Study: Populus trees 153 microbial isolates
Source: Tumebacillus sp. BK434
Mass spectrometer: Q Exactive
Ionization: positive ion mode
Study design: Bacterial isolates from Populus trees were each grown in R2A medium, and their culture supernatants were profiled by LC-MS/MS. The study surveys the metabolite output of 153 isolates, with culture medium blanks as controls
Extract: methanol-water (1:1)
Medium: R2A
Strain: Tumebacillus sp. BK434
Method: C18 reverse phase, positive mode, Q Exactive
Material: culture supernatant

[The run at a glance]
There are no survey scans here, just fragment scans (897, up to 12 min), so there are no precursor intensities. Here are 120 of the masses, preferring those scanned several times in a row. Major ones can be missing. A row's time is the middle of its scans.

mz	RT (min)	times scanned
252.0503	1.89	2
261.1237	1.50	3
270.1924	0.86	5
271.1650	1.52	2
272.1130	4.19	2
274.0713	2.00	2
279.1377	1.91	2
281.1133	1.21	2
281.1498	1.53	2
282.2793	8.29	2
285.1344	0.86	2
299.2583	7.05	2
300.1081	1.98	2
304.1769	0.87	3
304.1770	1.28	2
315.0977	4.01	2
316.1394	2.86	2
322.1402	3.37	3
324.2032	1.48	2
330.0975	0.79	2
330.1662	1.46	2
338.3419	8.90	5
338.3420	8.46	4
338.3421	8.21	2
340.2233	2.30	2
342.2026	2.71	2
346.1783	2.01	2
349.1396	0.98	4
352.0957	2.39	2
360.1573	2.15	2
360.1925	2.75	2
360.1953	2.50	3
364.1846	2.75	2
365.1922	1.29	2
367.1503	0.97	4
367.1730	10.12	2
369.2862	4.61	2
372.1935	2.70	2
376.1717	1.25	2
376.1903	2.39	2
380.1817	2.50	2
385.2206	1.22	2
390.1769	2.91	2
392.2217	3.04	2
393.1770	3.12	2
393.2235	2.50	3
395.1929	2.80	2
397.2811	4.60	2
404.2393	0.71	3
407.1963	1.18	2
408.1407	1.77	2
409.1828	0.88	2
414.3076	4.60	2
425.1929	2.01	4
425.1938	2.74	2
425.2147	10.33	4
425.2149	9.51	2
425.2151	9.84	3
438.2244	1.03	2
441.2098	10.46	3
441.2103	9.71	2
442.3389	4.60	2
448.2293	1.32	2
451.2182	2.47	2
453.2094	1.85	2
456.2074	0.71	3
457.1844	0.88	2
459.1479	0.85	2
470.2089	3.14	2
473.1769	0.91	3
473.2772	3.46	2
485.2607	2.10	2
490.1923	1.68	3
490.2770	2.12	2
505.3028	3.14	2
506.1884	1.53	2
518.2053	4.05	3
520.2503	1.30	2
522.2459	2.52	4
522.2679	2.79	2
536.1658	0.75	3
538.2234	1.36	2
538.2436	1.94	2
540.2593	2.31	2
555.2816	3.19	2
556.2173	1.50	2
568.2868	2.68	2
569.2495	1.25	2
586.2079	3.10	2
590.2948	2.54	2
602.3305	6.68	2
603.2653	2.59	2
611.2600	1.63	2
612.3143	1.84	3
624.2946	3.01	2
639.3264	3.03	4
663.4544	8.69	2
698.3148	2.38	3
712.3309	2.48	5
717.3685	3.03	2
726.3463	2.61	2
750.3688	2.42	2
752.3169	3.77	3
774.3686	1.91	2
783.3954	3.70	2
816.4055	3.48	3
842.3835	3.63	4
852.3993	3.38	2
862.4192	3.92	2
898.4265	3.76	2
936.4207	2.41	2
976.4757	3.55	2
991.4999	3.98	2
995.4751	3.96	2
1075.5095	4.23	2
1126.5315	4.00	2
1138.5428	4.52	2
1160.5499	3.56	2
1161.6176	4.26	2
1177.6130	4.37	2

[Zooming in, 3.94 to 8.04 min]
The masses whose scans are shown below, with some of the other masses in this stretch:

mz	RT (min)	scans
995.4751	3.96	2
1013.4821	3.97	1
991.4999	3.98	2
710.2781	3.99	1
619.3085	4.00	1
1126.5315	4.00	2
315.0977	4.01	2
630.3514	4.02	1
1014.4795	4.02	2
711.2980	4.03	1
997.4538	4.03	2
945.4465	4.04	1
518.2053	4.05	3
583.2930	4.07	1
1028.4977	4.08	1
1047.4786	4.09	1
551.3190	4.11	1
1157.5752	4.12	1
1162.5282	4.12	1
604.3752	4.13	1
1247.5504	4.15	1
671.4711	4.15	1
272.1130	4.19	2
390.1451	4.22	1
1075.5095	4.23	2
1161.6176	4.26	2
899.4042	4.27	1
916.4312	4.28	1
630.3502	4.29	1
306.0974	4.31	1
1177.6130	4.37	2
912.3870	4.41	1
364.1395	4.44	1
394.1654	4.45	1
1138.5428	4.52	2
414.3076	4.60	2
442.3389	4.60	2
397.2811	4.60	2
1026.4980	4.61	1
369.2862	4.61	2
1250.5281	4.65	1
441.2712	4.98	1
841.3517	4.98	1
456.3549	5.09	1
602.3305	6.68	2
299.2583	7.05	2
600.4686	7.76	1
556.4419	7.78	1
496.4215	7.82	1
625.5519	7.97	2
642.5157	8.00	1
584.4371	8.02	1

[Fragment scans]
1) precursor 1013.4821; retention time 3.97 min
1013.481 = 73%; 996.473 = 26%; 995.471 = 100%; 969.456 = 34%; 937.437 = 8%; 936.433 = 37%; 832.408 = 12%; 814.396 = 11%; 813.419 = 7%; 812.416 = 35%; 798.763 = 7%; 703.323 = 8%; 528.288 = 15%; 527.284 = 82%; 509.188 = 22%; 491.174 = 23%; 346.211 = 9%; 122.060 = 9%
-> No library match. No formula scored well. Mass differences fit H2O to 995.471. By mass alone: 122.060 C7H8NO+.

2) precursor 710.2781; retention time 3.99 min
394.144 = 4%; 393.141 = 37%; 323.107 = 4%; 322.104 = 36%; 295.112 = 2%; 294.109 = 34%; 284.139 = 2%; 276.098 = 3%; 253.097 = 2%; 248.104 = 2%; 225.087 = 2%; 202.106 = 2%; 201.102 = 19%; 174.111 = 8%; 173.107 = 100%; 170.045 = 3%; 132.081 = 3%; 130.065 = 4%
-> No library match. Formula candidates: C33H40N7O11+ 0.10. By mass alone: 173.107 C11H13N2+.

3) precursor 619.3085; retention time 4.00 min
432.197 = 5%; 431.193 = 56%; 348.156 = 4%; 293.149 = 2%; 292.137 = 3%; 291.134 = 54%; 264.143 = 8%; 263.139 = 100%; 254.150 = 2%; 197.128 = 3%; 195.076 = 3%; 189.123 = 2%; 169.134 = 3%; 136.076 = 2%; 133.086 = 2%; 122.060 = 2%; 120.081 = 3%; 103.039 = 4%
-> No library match. No formula scored well.

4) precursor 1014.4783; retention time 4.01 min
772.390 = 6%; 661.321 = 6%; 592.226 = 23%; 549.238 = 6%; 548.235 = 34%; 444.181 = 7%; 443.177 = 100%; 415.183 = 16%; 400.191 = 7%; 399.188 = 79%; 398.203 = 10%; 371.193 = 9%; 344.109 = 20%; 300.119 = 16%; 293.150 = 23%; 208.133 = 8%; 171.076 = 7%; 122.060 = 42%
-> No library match. No formula scored well. By mass alone: 171.076 C7H11N2O3+, 122.060 C7H8NO+.

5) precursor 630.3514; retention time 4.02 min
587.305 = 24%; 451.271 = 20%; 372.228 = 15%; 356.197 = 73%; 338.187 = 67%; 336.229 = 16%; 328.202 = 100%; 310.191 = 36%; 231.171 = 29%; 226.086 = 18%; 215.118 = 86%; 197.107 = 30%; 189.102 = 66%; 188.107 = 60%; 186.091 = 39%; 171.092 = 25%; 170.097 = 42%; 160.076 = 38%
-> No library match. No formula scored well. By mass alone: 171.092 C11H11N2+, 170.097 C12H12N+.

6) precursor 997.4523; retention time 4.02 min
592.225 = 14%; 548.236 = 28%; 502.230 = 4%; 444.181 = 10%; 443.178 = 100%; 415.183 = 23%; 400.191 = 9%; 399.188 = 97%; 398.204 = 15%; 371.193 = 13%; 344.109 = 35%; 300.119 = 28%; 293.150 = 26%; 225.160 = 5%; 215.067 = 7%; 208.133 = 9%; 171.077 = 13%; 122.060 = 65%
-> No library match. No formula scored well. By mass alone: 171.077 C7H11N2O3+, 122.060 C7H8NO+.

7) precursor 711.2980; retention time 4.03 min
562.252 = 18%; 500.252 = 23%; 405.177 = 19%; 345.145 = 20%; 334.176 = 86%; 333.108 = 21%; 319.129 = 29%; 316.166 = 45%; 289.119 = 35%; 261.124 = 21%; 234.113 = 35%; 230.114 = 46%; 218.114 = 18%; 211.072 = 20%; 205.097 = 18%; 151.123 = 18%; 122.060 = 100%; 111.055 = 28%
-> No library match. Formula candidates: C34H43N6O11+ 0.10. By mass alone: 151.123 C9H15N2+, 122.060 C7H8NO+, 111.055 C5H7N2O+.

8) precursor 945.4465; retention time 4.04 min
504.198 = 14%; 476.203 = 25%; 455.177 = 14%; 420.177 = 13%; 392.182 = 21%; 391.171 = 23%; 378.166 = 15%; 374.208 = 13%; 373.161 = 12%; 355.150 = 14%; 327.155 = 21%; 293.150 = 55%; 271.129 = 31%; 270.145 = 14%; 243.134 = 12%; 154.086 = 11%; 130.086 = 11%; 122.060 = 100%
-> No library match. No formula scored well. By mass alone: 154.086 C8H12NO2+, 130.086 C6H12NO2+, 122.060 C7H8NO+.

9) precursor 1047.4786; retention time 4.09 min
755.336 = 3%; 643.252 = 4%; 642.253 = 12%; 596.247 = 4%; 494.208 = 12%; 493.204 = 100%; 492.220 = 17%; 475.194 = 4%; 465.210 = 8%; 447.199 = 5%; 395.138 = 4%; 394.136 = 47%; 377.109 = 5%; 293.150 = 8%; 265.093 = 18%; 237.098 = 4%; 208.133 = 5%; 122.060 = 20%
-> Best ion formula, uncertain: C44H80NaO26+. This ion alone may not settle the call. Confidence 0.61.
Peak assignments: 377.109 C15H21O11+; 394.136 C30H18O+•; 492.220 C22H36O12+•

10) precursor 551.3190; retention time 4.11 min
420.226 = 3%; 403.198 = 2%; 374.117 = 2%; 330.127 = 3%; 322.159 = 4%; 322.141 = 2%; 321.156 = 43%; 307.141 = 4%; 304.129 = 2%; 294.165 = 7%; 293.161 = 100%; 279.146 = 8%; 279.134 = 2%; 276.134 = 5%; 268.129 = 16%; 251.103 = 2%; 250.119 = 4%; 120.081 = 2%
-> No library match. No formula scored well.

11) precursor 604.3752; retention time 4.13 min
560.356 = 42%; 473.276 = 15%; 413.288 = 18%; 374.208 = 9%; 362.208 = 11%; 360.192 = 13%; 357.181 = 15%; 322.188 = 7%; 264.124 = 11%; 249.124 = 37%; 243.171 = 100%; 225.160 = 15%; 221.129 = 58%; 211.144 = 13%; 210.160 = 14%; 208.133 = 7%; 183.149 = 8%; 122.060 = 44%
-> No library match. Formula candidates: C36H50N3O5+ 0.21. By mass alone: 122.060 C7H8NO+.

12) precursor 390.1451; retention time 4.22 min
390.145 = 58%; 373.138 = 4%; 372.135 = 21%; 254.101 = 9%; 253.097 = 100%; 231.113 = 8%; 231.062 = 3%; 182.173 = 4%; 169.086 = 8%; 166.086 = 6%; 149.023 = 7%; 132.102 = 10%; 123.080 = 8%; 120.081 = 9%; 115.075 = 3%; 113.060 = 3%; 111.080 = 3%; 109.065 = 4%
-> Likely formula C22H19N3O4 ([M+H]+, ion C22H20N3O4+). Confidence 0.75.
Peak assignments: 109.065 C7H9O+; 120.081 C8H10N+; 123.080 C8H11O+; 149.023 C8H5O3+; 166.086 C9H12NO2+; 169.086 C9H13O3+; 231.113 C13H15N2O2+; 253.097 C15H13N2O2+; 372.135 C22H18N3O3+; 390.145 precursor

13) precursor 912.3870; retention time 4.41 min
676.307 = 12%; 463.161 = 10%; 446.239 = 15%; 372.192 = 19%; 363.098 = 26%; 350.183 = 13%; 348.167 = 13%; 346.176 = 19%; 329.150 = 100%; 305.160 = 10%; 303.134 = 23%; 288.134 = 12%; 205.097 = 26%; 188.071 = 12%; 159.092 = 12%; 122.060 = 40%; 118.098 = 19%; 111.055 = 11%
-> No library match. No formula scored well. By mass alone: 159.092 C10H11N2+, 122.060 C7H8NO+, 118.098 C4H12N3O+, 111.055 C5H7N2O+.

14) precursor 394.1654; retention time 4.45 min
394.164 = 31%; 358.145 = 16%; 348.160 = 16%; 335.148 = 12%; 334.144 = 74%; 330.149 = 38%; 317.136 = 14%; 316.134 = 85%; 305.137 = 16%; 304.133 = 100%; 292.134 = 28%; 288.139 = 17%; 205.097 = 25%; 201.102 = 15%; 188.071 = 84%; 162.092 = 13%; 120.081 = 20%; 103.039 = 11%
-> Likely formula C23H23NO5 ([M+H]+, ion C23H24NO5+). Confidence 0.70.
Peak assignments: 103.039 C4H7O3+; 120.081 C8H10N+; 162.092 C10H12NO+; 188.071 C11H10NO2+; 288.139 C20H18NO+; 292.134 C19H18NO2+; 304.133 C20H18NO2+; 316.134 C21H18NO2+; 330.149 C22H20NO2+; 334.144 C21H20NO3+; 348.160 C22H22NO3+; 358.145 C23H20NO3+; 394.164 precursor

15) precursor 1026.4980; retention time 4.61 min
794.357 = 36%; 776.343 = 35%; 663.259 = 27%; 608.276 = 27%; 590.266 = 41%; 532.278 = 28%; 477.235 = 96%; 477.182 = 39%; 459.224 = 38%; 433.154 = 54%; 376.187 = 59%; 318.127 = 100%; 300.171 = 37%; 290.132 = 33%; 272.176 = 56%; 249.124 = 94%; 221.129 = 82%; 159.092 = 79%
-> Likely formula C49H71N9O13S ([M+H]+, ion C49H72N9O13S+). Confidence 0.84.
Peak assignments: 159.092 C10H11N2+; 272.176 C16H22N3O+

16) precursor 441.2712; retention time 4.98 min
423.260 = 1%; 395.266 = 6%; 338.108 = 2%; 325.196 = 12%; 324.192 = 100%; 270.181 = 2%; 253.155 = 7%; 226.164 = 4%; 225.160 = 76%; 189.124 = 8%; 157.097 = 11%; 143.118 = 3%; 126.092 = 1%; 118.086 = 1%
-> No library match. Formula candidates: C21H37N4O6+ 0.61. If right, neutral C21H36N4O6, [M+H]+. If C21H37N4O6+: fragment formulas: 395.266 C20H35N4O4+, 324.192 C16H26N3O4+, 253.155 C13H21N2O3+, 225.160 C12H21N2O2+, 189.124 C8H17N2O3+, 157.097 C7H13N2O2+.

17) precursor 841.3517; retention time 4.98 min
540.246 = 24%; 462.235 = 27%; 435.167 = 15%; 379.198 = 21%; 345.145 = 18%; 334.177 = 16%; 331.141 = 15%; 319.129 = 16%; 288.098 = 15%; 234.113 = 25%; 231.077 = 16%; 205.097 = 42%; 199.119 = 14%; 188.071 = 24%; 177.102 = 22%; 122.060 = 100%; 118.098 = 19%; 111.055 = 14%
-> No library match. No formula scored well. By mass alone: 122.060 C7H8NO+, 118.098 C4H12N3O+, 111.055 C5H7N2O+.

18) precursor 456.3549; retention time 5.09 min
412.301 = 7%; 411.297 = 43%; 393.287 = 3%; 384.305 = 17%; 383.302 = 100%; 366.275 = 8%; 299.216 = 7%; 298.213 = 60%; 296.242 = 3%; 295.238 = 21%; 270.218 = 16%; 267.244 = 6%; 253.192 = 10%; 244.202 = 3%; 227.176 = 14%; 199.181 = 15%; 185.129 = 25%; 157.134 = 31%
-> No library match. Formula candidates: C23H46N5O4+ 0.31. Mass differences fit C2H7N to 411.297. By mass alone: 157.134 C8H17N2O+.

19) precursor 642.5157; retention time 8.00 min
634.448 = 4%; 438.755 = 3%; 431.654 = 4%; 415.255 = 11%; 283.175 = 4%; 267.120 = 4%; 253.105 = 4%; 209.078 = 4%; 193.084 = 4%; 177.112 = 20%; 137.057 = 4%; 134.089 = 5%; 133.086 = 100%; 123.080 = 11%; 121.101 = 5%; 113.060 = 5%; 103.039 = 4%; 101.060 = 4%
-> Likely formula C33H68O10 ([M+NH4]+, ion C33H72NO10+). Confidence 0.74.
Peak assignments: 103.039 C4H7O3+; 113.060 C6H9O2+; 121.101 C9H13+; 123.080 C8H11O+; 133.086 C6H13O3+; 177.112 C8H17O4+; 415.255 C18H39O10+
Candidates for C33H68O10 [M+NH4]+, with the chance of each: CCCCCCCCCCCCCCCOCCOCCOCCOCCOCCOCCOCCOCCOCCO (0.15); not listed (0.85)

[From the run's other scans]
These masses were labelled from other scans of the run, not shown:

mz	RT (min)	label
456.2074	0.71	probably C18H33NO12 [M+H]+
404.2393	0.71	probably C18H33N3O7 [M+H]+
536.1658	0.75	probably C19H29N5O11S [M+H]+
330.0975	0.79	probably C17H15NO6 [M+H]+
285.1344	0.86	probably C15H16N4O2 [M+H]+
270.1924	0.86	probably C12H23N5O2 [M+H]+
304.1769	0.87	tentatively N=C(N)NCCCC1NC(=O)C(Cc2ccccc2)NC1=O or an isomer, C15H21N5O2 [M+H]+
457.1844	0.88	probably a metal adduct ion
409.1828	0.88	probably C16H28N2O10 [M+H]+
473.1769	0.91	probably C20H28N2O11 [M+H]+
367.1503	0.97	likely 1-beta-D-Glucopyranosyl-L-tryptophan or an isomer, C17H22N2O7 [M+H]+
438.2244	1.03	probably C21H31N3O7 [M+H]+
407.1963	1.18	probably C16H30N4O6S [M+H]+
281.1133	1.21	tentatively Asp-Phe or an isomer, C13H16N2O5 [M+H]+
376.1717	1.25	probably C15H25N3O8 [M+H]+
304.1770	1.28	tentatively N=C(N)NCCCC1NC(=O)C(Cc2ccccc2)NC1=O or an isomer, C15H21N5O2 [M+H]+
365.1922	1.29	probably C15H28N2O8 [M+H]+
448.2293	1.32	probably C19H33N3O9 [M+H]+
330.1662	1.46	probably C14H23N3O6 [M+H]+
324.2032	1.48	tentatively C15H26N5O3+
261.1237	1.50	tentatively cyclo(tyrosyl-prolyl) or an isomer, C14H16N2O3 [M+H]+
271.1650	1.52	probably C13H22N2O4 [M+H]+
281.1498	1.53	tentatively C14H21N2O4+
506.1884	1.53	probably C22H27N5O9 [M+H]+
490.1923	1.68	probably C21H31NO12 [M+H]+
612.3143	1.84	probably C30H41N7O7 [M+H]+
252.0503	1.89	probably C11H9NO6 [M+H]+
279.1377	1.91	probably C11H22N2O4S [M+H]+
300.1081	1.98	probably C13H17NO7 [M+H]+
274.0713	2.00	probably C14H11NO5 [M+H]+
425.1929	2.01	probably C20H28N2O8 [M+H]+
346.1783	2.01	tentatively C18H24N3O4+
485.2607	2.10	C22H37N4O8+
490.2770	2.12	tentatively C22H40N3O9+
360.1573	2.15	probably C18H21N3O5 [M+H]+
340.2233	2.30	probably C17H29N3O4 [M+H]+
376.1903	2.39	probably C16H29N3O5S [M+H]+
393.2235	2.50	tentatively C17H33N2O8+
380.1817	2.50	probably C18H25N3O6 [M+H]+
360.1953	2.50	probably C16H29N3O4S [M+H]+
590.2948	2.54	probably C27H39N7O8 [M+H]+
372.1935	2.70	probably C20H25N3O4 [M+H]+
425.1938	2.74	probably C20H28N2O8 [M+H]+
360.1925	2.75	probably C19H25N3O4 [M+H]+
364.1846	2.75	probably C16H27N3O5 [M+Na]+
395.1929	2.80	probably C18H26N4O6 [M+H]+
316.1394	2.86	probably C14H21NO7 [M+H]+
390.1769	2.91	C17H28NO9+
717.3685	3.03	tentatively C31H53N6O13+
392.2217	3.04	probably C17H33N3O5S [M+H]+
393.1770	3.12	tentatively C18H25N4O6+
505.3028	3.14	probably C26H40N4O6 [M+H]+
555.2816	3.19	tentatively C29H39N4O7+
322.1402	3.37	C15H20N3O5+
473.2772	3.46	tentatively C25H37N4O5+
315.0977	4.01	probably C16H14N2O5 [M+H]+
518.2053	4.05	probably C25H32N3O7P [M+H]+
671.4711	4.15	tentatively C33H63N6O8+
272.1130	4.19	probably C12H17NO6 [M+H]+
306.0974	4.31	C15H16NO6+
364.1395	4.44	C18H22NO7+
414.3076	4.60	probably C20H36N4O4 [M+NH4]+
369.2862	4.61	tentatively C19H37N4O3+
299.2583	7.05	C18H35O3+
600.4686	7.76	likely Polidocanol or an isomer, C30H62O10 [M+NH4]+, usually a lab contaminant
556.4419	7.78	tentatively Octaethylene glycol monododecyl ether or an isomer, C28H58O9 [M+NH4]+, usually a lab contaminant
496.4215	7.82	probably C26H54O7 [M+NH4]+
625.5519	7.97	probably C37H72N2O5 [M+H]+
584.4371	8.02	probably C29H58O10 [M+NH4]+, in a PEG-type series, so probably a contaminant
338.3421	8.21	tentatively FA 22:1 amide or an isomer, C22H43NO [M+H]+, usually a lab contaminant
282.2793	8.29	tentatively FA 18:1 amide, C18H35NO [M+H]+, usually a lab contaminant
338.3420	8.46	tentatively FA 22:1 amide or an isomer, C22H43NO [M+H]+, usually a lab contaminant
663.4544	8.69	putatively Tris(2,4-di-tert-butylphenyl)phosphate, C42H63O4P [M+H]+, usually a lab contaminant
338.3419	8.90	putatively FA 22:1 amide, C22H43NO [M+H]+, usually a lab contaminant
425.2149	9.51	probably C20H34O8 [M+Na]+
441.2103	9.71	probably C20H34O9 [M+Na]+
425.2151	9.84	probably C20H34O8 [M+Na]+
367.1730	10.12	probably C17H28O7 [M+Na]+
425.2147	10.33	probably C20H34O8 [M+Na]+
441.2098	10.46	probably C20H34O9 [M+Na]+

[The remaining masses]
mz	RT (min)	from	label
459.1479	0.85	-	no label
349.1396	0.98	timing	probably [M+H-H2O]+ of the molecule that gives 367.1503 (likely 1-beta-D-Glucopyranosyl-L-tryptophan or an isomer)
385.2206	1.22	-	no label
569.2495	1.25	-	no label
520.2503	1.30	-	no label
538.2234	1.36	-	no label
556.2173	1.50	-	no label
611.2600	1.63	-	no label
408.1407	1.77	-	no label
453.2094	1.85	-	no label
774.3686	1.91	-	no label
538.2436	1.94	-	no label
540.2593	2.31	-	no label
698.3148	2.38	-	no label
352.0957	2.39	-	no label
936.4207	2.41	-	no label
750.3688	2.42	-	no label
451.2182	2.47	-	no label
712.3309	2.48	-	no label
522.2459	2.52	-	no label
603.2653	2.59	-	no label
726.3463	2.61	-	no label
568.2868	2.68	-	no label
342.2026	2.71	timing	probably [M+H]+ of the molecule that gives 364.1846 (C16H27N3O5)
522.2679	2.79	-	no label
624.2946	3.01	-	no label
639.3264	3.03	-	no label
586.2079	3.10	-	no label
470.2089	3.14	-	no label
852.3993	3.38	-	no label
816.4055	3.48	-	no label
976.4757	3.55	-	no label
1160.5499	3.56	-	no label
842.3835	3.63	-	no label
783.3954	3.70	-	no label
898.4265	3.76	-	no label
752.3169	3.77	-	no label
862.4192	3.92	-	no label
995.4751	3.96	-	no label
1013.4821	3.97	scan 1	no label
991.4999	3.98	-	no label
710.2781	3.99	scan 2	no label
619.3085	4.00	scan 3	no label
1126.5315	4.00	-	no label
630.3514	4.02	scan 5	no label
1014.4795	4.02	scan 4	no label
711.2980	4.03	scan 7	no label
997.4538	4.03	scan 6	no label
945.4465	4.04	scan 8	no label
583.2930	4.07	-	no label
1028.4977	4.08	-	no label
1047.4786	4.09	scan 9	tentatively C44H80NaO26+
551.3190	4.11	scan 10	no label
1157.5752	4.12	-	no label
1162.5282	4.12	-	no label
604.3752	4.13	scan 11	no label
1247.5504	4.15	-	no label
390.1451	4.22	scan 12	probably C22H19N3O4 [M+H]+
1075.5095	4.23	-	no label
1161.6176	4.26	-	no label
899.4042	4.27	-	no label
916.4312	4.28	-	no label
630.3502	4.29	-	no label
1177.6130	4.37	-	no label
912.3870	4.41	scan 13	no label
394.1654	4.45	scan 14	probably C23H23NO5 [M+H]+
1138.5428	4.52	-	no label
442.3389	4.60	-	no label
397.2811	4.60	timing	probably [M+H]+ of the molecule that gives 414.3076 (C20H36N4O4)
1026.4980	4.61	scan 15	probably C49H71N9O13S [M+H]+
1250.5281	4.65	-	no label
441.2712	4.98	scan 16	no label
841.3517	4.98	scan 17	no label
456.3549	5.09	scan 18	no label
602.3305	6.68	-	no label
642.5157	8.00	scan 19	probably C33H68O10 [M+NH4]+

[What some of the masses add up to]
- At 0.97 min, 2 masses probably come from one molecule, likely 1-beta-D-Glucopyranosyl-L-tryptophan or an isomer (C17H22N2O7): 367.1503 [M+H]+ and 349.1396 [M+H-H2O]+.
- At 2.75 min, 2 masses probably come from one molecule, C16H27N3O5: 364.1846 [M+Na]+ and 342.2026 [M+H]+.
- At 4.60 min, 2 masses probably come from one molecule, C20H36N4O4: 414.3076 [M+NH4]+ and 397.2811 [M+H]+.